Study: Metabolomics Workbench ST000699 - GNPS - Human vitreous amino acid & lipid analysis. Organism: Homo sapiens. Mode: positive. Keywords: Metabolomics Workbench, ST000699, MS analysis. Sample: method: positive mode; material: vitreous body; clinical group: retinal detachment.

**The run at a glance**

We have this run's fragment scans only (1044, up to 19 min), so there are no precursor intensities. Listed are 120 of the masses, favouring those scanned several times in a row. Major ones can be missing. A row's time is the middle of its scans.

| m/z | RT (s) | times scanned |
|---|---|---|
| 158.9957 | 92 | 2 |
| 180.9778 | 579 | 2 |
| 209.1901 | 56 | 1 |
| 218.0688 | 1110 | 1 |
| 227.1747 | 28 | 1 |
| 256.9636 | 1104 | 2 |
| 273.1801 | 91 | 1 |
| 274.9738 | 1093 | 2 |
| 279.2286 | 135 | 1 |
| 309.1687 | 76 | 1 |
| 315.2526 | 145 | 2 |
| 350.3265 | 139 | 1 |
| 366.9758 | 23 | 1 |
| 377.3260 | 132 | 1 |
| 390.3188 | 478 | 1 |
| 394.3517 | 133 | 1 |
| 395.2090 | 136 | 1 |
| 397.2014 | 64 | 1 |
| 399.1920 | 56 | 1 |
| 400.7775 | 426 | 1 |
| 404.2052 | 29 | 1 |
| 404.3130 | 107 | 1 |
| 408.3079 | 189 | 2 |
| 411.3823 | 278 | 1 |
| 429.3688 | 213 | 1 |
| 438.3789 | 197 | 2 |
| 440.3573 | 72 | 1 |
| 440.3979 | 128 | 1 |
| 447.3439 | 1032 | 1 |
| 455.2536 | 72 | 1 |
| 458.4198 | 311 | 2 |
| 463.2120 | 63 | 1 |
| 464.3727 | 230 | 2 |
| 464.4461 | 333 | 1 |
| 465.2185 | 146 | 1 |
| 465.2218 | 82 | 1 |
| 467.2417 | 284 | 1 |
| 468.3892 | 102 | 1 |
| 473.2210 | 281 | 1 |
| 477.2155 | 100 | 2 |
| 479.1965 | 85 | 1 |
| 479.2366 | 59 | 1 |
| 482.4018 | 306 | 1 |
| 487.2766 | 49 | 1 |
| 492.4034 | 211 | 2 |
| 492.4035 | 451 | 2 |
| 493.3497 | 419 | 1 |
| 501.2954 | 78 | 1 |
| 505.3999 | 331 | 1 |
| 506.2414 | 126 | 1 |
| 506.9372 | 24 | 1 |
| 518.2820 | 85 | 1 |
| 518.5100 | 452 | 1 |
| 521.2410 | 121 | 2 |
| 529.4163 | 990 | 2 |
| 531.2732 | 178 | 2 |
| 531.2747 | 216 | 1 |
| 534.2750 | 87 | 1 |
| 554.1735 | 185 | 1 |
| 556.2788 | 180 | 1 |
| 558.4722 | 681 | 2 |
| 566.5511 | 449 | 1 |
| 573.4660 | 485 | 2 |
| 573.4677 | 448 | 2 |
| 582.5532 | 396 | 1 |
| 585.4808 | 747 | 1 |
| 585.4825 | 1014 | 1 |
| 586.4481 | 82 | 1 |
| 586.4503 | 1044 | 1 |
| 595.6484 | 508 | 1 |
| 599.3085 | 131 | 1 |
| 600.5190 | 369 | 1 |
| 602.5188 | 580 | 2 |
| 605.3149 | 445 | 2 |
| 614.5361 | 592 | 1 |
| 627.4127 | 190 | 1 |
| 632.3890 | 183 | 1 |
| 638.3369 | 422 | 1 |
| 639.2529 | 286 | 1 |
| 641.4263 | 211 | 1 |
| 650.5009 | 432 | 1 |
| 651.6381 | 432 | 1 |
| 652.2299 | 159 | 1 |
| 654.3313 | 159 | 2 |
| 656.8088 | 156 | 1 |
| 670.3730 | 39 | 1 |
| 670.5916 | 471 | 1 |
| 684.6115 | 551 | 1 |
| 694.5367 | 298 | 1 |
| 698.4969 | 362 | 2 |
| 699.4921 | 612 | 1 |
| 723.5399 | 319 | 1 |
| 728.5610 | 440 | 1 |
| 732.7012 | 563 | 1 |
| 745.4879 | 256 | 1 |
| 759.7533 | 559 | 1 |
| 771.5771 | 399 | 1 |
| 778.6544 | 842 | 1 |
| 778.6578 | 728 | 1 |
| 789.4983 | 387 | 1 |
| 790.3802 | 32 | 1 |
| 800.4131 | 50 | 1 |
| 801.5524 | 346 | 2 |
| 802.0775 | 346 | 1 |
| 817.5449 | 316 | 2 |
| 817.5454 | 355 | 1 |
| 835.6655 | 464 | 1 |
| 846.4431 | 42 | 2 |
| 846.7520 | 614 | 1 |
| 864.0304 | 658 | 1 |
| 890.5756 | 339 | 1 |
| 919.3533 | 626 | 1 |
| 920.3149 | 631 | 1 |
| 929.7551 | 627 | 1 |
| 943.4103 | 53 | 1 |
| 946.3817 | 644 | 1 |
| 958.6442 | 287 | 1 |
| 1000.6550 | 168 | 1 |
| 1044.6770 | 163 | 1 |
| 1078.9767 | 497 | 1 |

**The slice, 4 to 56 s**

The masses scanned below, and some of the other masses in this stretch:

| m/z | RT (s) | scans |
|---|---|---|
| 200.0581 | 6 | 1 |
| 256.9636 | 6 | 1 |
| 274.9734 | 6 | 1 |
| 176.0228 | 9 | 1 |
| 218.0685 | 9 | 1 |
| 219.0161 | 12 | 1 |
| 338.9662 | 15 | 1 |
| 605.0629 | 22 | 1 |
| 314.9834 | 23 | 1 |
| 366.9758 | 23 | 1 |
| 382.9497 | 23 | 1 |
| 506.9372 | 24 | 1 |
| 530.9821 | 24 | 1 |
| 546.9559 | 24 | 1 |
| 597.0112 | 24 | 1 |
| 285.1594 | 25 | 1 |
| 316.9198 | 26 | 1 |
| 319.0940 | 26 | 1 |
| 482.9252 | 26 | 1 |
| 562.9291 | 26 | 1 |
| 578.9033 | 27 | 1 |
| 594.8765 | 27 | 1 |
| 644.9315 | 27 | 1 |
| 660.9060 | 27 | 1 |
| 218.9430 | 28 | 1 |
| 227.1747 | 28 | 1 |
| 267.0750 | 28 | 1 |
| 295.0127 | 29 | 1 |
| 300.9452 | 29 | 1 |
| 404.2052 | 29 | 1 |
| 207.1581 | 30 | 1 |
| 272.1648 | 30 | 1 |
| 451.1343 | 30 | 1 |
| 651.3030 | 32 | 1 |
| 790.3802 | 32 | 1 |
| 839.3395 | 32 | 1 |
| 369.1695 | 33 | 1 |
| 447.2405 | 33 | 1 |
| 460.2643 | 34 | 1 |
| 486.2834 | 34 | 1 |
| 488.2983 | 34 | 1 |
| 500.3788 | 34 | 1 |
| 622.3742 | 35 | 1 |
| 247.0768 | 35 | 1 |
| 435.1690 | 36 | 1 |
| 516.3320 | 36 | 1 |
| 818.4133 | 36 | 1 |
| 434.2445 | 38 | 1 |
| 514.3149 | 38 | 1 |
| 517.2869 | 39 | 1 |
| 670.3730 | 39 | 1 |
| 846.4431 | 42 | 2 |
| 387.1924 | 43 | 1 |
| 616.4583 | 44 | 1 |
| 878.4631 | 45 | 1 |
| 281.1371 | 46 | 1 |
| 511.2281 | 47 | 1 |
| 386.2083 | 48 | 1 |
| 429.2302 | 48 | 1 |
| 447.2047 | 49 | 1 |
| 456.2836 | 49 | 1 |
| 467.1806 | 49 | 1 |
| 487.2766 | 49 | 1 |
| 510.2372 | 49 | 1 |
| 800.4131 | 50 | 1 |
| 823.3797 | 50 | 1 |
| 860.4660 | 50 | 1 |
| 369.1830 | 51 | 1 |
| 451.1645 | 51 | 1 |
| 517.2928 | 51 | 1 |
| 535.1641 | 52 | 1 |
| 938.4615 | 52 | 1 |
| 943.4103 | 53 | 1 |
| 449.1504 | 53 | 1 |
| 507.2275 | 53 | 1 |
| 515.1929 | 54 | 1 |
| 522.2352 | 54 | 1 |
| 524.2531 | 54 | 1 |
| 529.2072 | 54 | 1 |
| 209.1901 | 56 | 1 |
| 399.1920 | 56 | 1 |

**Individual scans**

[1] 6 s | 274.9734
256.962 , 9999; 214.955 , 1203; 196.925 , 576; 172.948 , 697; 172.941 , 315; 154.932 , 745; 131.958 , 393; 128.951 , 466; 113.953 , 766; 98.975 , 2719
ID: Reads as inorganic or metal-containing ion. Estimated probability 0.80.

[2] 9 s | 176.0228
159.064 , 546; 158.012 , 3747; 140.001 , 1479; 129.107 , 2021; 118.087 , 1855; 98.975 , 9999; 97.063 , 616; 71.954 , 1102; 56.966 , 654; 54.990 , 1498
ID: Reads as calcium adduct ion (CaC4H10NO4+). Estimated probability 0.54.

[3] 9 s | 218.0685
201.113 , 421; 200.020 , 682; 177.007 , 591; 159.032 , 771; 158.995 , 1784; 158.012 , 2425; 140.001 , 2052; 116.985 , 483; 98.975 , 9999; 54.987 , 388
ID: Reads as calcium adduct ion (CaC7H16NO4+). Estimated probability 0.62.

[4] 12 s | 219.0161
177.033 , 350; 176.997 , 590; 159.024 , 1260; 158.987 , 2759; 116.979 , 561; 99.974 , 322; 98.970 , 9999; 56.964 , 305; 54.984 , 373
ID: Reads as inorganic or metal-containing ion. Estimated probability 0.80.

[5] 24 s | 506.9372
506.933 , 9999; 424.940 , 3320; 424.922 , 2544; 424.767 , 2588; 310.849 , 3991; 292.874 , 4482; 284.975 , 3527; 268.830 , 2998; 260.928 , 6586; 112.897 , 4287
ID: Reads as inorganic or metal-containing ion. Estimated probability 0.80.

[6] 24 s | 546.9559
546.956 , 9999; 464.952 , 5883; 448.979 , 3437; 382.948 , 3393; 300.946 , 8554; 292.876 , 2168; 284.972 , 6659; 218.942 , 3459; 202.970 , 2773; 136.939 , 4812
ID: Reads as inorganic or metal-containing ion. Estimated probability 0.80.

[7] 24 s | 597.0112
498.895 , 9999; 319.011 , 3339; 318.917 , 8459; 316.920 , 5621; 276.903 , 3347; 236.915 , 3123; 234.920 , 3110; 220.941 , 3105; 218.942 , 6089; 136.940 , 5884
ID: Reads as inorganic or metal-containing ion. Estimated probability 0.80.

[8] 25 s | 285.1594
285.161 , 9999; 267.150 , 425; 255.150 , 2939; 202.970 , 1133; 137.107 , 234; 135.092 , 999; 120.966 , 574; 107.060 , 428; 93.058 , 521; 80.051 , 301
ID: Peaks explained: 267.150 C17H19N2O+, 255.150 C16H19N2O+, 137.107 C8H13N2+, 135.092 C8H11N2+, 107.060 C6H7N2+. Likely tropicamide, CCN(Cc1ccncc1)C(=O)C(CO)c1ccccc1 (C17H20N2O2, [M+H]+). Estimated probability 0.87.
Possible structures for C17H20N2O2 [M+H]+ (probability): tropicamide, CCN(Cc1ccncc1)C(=O)C(CO)c1ccccc1 (0.87) | 3-hydroxy-2-phenyl-N-(1-pyridin-4-ylpropyl)propanamide, CCC(NC(=O)C(CO)c1ccccc1)c1ccncc1 (0.03) | not listed (0.10)

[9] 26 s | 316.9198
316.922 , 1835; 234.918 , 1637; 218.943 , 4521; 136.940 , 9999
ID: Reads as salt cluster ion (C4H9O8PNaK2+). Estimated probability 0.97.

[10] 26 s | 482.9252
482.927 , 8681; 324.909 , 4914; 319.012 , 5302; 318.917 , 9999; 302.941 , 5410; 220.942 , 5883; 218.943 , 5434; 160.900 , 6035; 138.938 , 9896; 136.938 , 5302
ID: Reads as inorganic or metal-containing ion. Estimated probability 0.80.

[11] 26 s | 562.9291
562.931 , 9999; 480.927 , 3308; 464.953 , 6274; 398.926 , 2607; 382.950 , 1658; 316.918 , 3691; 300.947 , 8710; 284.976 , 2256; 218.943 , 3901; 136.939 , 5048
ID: Reads as inorganic or metal-containing ion. Estimated probability 0.80.

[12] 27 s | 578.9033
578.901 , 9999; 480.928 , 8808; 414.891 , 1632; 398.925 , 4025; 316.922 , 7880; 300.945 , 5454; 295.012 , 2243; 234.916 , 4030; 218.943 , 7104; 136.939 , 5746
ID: Reads as inorganic or metal-containing ion. Estimated probability 0.80.

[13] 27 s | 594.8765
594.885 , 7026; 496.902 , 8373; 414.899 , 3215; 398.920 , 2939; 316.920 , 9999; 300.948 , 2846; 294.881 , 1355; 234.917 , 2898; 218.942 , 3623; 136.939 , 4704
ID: Reads as inorganic or metal-containing ion. Estimated probability 0.80.

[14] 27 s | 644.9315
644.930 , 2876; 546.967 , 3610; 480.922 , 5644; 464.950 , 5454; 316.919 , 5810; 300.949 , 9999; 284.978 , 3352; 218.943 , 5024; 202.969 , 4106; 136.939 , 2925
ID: Reads as inorganic or metal-containing ion. Estimated probability 0.80.

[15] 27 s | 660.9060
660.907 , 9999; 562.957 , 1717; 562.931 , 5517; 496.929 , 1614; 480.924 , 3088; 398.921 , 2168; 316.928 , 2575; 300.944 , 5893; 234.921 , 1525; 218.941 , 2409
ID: Reads as inorganic or metal-containing ion. This scan alone may not settle the call. Estimated probability 0.78.

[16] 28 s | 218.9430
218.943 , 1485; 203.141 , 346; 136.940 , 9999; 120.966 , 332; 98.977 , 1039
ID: Reads as inorganic or metal-containing ion. Estimated probability 0.80.

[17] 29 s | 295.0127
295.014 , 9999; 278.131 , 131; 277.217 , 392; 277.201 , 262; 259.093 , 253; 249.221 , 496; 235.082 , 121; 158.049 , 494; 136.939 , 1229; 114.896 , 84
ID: Reads as inorganic or metal-containing ion. This scan alone may not settle the call. Estimated probability 0.78.

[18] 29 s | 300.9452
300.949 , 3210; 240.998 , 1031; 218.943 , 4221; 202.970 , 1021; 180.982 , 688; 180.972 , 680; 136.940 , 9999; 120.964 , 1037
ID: Reads as inorganic or metal-containing ion. Estimated probability 0.80.

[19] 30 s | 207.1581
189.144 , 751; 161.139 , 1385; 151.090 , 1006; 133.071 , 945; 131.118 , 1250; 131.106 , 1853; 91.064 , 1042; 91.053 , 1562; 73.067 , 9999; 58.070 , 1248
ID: The ion is C10H23O4+. This scan alone may not settle the call.

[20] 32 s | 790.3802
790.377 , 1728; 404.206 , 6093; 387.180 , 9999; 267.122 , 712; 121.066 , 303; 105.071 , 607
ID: Ion formula probably C44H56NO12+. Another ion of the same compound would help confirm this. Estimated probability 0.79.

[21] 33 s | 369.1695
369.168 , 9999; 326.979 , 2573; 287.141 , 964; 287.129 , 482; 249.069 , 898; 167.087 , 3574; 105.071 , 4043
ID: Ion formula probably C22H25O5+. Another ion of the same compound would help confirm this.

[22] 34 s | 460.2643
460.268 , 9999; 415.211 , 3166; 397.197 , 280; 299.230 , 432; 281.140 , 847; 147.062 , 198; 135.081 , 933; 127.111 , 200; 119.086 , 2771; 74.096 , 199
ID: Peaks explained: 415.211 C24H31O6+, 119.086 C9H11+. Ion formula probably C26H38NO6+. Estimated probability 0.59.

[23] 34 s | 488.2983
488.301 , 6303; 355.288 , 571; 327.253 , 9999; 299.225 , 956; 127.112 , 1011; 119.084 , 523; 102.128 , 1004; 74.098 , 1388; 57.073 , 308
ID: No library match. Candidate ion formulas, none certain: C28H42NO6+ 0.14. Low-mass fragments fit 102.128 C6H16N+.

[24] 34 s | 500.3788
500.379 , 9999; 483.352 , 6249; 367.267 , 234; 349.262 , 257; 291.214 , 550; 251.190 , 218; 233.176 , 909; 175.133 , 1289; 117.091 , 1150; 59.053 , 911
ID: Fragments: 483.352 C24H51O9+, 175.133 C9H19O3+, 117.091 C6H13O2+. [M+NH4]+ of C24H50O9; a weak lead is PPG (8), CC(O)COC(C)COC(C)COC(C)COC(C)COC(C)COC(C)COC(C)CO or something close to it. Estimated probability 0.68.
Possible structures for C24H50O9 [M+NH4]+ (probability): PPG (8), CC(O)COC(C)COC(C)COC(C)COC(C)COC(C)COC(C)COC(C)CO (0.20) | CC(O)COC(C)COC(C)COC(C)COCC(C)OCC(C)OCC(C)OCC(C)O (0.07) | OCCCOCCCOCCCOCCCOCCCOCCCOCCCOCCCO (0.06) | not listed (0.67)

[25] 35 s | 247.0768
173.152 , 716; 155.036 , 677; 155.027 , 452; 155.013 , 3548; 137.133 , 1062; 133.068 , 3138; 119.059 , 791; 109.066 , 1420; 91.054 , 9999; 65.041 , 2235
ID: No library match. No formula scored well. Low-mass fragments fit 91.054 C7H7+. Commonly read as 91.054 (benzyl or tropylium), though other structures fit.

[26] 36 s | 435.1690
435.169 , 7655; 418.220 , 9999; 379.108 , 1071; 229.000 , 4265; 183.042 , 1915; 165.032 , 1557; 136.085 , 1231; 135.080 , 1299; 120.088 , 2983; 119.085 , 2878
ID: Assigned ions: 165.032 C5H10O4P+, 135.080 C9H11O+, 119.085 C9H11+. Ion formula probably C19H33O7P2+.

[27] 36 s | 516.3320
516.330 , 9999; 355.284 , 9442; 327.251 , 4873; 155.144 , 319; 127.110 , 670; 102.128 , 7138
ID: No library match. Candidate ion formulas, none certain: C30H46NO6+ 0.67. Under C30H46NO6+: peaks explained: 355.284 C21H39O4+, 327.251 C19H35O4+, 102.128 C6H16N+.

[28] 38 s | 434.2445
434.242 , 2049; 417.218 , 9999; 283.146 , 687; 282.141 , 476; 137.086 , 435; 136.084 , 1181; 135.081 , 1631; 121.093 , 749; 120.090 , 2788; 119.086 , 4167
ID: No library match. Candidate ion formulas, none certain: C26H32N3O3+ 0.79. If right, neutral C26H31N3O3, [M+H]+. Under C26H32N3O3+: peaks explained: 417.218 C26H29N2O3+, 135.081 C9H11O+, 119.086 C9H11+. Mass differences fit NH3 to 417.218.

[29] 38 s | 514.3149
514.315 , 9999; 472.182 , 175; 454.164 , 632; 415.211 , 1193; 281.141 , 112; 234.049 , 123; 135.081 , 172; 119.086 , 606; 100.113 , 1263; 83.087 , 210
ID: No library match. No formula scored well. Low-mass fragments fit 119.086 C9H11+, 100.113 C6H14N+, 83.087 C6H11+.

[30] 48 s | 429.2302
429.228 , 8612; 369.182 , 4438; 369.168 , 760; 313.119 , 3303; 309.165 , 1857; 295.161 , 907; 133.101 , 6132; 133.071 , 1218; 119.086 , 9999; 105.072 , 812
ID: Ion formula probably C25H33O6+. This scan alone may not settle the call. Estimated probability 0.65.
Possible structures for C25H32O6 [M+H]+ (probability): Cc1ccc(C2OC3COC(c4ccc(C(C)C)cc4)OC3C(C(O)CO)O2)cc1C (0.07) | Cc1ccc(C2OCC3OC(c4ccc(C(C)C)cc4)OC(C(O)CO)C3O2)cc1C (0.04) | not listed (0.89)

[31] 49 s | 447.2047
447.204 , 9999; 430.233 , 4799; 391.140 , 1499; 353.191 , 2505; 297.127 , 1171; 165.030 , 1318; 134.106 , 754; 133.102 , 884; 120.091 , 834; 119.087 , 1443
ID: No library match. No formula scored well. Mass differences fit C4H8 to 391.140. Low-mass fragments fit 133.102 C10H13+, 119.087 C9H11+.

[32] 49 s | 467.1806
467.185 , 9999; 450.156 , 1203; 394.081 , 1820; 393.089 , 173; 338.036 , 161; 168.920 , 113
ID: Ion formula probably C25H32KO6+. Another ion of the same compound would help confirm this.

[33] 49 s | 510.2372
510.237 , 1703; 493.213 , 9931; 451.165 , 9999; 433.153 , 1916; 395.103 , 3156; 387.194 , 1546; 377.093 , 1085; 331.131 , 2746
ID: Ion C22H42NO8P2+, likely [M+NH4]+ of C22H38O8P2; structure open. This scan alone may not settle the call. Estimated probability 0.79.

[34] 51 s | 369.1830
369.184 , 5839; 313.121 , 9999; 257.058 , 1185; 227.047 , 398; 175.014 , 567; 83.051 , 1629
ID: Assigned product ions: 313.121 C17H17N2O4+, 257.058 C13H9N2O4+, 83.051 C5H7O+. Ion formula probably C21H25N2O4+. Estimated probability 0.73.

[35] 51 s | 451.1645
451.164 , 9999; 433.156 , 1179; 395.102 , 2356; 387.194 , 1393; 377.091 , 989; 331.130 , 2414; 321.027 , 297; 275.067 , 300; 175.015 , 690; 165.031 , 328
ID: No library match. Candidate ion formulas, none certain: C21H28N2O7P+ 0.14. Mass differences fit H2O to 433.156, C4H8 to 395.102.

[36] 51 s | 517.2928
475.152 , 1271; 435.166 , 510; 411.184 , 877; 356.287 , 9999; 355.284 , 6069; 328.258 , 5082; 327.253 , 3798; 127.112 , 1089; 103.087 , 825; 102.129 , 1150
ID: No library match. No formula scored well. Low-mass fragments fit 103.087 C4H11N2O+, 102.129 C6H16N+.

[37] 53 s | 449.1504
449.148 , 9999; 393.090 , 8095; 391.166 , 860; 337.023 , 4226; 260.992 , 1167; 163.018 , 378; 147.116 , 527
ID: Ion formula probably C19H31O8P2+. This scan alone may not settle the call. Estimated probability 0.70.
Possible structures for C19H30O8P2 [M+H]+ (probability): CC(C)(C)c1ccc(OP2(=O)OCC3(COP(=O)(O)OC3)CO2)c(C(C)(C)C)c1 (0.32) | not listed (0.68)

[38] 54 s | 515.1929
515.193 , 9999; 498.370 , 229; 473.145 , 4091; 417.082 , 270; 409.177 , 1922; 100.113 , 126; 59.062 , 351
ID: Elutes with scan 33, and together they fit one molecule, C22H38O8P2, as [M+NH4]+ there and [M+Na]+ here. The ion is then C22H38NaO8P2+.

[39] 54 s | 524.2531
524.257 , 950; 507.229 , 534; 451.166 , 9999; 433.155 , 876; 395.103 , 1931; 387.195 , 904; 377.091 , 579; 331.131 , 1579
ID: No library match. No formula scored well.

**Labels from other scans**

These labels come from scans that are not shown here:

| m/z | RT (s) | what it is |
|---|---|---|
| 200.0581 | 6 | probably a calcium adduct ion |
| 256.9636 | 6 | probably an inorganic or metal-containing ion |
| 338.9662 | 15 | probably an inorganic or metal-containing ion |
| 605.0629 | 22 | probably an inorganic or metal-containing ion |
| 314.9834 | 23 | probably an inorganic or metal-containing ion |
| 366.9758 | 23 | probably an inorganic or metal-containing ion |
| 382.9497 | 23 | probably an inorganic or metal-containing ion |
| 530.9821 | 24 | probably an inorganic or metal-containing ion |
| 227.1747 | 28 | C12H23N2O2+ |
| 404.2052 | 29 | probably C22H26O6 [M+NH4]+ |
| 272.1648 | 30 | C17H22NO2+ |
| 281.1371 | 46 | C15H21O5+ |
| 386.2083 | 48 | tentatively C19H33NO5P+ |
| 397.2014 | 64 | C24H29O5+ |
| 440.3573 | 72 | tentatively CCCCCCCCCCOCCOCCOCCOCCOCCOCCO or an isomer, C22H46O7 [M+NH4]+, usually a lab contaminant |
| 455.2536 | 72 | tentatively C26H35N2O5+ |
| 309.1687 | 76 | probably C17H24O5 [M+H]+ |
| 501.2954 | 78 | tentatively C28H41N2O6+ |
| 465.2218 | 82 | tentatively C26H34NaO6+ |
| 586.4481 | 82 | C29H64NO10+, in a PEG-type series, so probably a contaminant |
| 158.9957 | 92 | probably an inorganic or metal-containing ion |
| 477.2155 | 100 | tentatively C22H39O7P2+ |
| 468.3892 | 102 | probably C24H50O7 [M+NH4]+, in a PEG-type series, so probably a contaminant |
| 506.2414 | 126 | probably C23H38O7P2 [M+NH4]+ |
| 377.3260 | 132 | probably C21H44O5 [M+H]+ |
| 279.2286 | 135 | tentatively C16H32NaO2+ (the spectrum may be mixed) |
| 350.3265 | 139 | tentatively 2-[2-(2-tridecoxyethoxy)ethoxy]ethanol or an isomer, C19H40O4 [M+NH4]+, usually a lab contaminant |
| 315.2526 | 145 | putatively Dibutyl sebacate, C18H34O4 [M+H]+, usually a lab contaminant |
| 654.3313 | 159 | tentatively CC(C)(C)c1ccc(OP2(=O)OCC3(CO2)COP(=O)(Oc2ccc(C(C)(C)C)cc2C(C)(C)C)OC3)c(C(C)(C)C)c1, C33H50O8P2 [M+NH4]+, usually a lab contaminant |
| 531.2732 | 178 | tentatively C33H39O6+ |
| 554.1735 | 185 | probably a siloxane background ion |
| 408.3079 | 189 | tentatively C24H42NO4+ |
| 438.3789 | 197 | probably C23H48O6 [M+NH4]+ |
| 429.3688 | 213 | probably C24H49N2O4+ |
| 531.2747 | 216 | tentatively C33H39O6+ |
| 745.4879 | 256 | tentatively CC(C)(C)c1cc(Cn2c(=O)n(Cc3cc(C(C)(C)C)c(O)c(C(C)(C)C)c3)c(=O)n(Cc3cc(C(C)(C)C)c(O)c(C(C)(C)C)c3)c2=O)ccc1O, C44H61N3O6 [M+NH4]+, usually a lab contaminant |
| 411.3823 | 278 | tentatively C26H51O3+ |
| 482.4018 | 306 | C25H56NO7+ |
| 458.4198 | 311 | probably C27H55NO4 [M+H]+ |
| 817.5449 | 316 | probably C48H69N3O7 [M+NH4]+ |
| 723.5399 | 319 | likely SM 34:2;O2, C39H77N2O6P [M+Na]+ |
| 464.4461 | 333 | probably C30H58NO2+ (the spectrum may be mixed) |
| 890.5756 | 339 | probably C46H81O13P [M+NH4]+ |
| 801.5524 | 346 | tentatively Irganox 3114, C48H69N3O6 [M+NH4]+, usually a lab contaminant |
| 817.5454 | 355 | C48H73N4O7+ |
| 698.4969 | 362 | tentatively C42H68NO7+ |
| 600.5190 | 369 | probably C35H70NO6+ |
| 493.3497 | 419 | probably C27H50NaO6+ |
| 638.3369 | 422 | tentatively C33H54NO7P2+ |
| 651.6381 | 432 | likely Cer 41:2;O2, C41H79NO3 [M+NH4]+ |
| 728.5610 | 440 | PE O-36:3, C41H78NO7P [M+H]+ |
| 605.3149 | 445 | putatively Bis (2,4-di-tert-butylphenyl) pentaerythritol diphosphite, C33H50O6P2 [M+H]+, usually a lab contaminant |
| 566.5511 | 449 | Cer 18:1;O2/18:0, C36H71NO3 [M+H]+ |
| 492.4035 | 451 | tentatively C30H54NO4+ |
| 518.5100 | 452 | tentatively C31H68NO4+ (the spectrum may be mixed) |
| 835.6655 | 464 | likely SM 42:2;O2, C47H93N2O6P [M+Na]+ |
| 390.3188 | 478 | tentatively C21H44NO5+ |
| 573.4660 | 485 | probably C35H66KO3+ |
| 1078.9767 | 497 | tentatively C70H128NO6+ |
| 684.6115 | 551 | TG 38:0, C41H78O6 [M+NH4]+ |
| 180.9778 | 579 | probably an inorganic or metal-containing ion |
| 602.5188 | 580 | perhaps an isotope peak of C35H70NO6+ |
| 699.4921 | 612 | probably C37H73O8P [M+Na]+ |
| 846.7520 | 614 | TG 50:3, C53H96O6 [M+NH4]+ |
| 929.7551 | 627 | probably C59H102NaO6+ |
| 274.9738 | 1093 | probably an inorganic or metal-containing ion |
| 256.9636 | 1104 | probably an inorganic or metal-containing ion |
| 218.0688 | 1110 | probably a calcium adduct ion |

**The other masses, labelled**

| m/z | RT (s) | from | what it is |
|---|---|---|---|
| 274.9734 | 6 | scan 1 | probably an inorganic or metal-containing ion |
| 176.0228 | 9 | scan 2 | probably a calcium adduct ion |
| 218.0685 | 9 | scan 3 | probably a calcium adduct ion |
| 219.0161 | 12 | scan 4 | probably an inorganic or metal-containing ion |
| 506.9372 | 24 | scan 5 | probably an inorganic or metal-containing ion |
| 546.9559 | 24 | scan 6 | probably an inorganic or metal-containing ion |
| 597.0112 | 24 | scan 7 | probably an inorganic or metal-containing ion |
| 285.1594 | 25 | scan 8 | likely tropicamide, C17H20N2O2 [M+H]+ |
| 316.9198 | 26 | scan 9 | probably a salt cluster ion |
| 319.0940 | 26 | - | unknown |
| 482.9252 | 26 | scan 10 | probably an inorganic or metal-containing ion |
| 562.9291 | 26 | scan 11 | probably an inorganic or metal-containing ion |
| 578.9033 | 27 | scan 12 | probably an inorganic or metal-containing ion |
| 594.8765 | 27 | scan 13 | probably an inorganic or metal-containing ion |
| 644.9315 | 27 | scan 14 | probably an inorganic or metal-containing ion |
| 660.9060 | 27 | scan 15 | probably an inorganic or metal-containing ion |
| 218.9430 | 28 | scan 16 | probably an inorganic or metal-containing ion |
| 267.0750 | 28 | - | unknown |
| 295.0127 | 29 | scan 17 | probably an inorganic or metal-containing ion |
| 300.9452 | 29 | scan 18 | probably an inorganic or metal-containing ion |
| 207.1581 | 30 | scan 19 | probably C10H23O4+ |
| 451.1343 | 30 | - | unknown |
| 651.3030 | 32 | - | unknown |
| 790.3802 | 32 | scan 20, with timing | probably [2M+NH4]+ of the molecule that gives 404.2052 (C22H26O6) |
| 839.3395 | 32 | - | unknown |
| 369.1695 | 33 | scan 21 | tentatively C22H25O5+ |
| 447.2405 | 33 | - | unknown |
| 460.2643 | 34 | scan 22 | tentatively C26H38NO6+ |
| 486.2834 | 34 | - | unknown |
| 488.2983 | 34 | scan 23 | unknown |
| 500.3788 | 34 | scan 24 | tentatively PPG (8) or an isomer, C24H50O9 [M+NH4]+, usually a lab contaminant |
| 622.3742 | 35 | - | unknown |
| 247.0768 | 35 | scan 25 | unknown |
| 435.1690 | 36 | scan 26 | tentatively C19H33O7P2+ |
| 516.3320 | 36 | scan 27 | unknown |
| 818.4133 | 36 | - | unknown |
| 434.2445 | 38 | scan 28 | unknown |
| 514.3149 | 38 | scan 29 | unknown |
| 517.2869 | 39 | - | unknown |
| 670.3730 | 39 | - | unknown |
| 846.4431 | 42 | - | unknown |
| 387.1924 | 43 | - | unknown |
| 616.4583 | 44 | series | probably an ethoxylated polymer, in a series with steps of C2H4O |
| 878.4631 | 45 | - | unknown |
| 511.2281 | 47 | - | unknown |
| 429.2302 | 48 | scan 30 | tentatively C25H33O6+ |
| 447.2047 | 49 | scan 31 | unknown |
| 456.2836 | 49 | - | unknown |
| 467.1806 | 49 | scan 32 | tentatively C25H32KO6+ |
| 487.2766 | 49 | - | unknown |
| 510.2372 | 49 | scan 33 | probably C22H38O8P2 [M+NH4]+ |
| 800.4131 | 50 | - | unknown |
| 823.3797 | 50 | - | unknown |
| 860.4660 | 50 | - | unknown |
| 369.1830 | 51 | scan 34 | tentatively C21H25N2O4+ |
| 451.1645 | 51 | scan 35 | unknown |
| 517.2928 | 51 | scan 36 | unknown |
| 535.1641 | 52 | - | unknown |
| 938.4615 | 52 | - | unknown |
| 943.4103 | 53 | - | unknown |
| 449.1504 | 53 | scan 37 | tentatively C19H31O8P2+ |
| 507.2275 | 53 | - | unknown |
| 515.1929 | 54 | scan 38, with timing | probably [M+Na]+ of the molecule that gives 510.2372 (C22H38O8P2) |
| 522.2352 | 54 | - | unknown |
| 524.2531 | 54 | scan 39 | unknown |
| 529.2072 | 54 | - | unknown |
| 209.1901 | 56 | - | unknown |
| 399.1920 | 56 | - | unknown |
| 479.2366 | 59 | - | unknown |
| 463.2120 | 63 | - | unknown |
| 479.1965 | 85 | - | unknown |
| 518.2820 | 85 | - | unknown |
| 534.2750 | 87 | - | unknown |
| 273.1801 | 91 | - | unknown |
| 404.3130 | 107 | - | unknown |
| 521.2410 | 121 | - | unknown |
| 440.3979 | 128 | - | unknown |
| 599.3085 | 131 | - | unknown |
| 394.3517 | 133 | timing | probably [M+NH4]+ of the molecule that gives 377.3260 (C21H44O5) |
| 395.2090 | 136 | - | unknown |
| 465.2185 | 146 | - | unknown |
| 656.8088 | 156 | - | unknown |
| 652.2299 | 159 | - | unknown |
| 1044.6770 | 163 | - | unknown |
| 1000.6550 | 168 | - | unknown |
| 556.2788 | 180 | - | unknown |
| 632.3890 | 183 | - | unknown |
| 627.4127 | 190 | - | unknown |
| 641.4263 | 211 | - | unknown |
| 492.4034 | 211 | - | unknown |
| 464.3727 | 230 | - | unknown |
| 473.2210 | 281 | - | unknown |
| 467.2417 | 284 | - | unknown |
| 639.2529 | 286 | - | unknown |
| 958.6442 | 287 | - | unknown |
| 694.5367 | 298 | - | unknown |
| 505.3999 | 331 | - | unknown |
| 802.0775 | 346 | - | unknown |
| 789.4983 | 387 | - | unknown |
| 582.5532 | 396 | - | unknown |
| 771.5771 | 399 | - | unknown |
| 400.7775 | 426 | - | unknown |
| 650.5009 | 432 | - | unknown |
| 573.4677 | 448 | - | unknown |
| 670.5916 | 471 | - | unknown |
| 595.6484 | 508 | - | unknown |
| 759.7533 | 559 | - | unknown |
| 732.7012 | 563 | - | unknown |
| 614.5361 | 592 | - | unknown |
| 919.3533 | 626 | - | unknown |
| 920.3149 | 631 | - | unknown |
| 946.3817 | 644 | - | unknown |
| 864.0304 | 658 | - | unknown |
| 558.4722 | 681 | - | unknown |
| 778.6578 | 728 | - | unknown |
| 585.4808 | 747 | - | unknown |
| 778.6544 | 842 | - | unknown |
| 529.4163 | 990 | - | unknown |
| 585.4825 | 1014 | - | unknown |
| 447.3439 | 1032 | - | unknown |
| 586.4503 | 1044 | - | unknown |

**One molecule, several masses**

- At 29 s, 2 masses probably come from one molecule, C22H26O6: 404.2052 [M+NH4]+ and 790.3802 [2M+NH4]+.
- At 49 s, 2 masses probably come from one molecule, C22H38O8P2: 510.2372 [M+NH4]+ and 515.1929 [M+Na]+.
- At 132 s, 2 masses probably come from one molecule, C21H44O5: 377.3260 [M+H]+ and 394.3517 [M+NH4]+.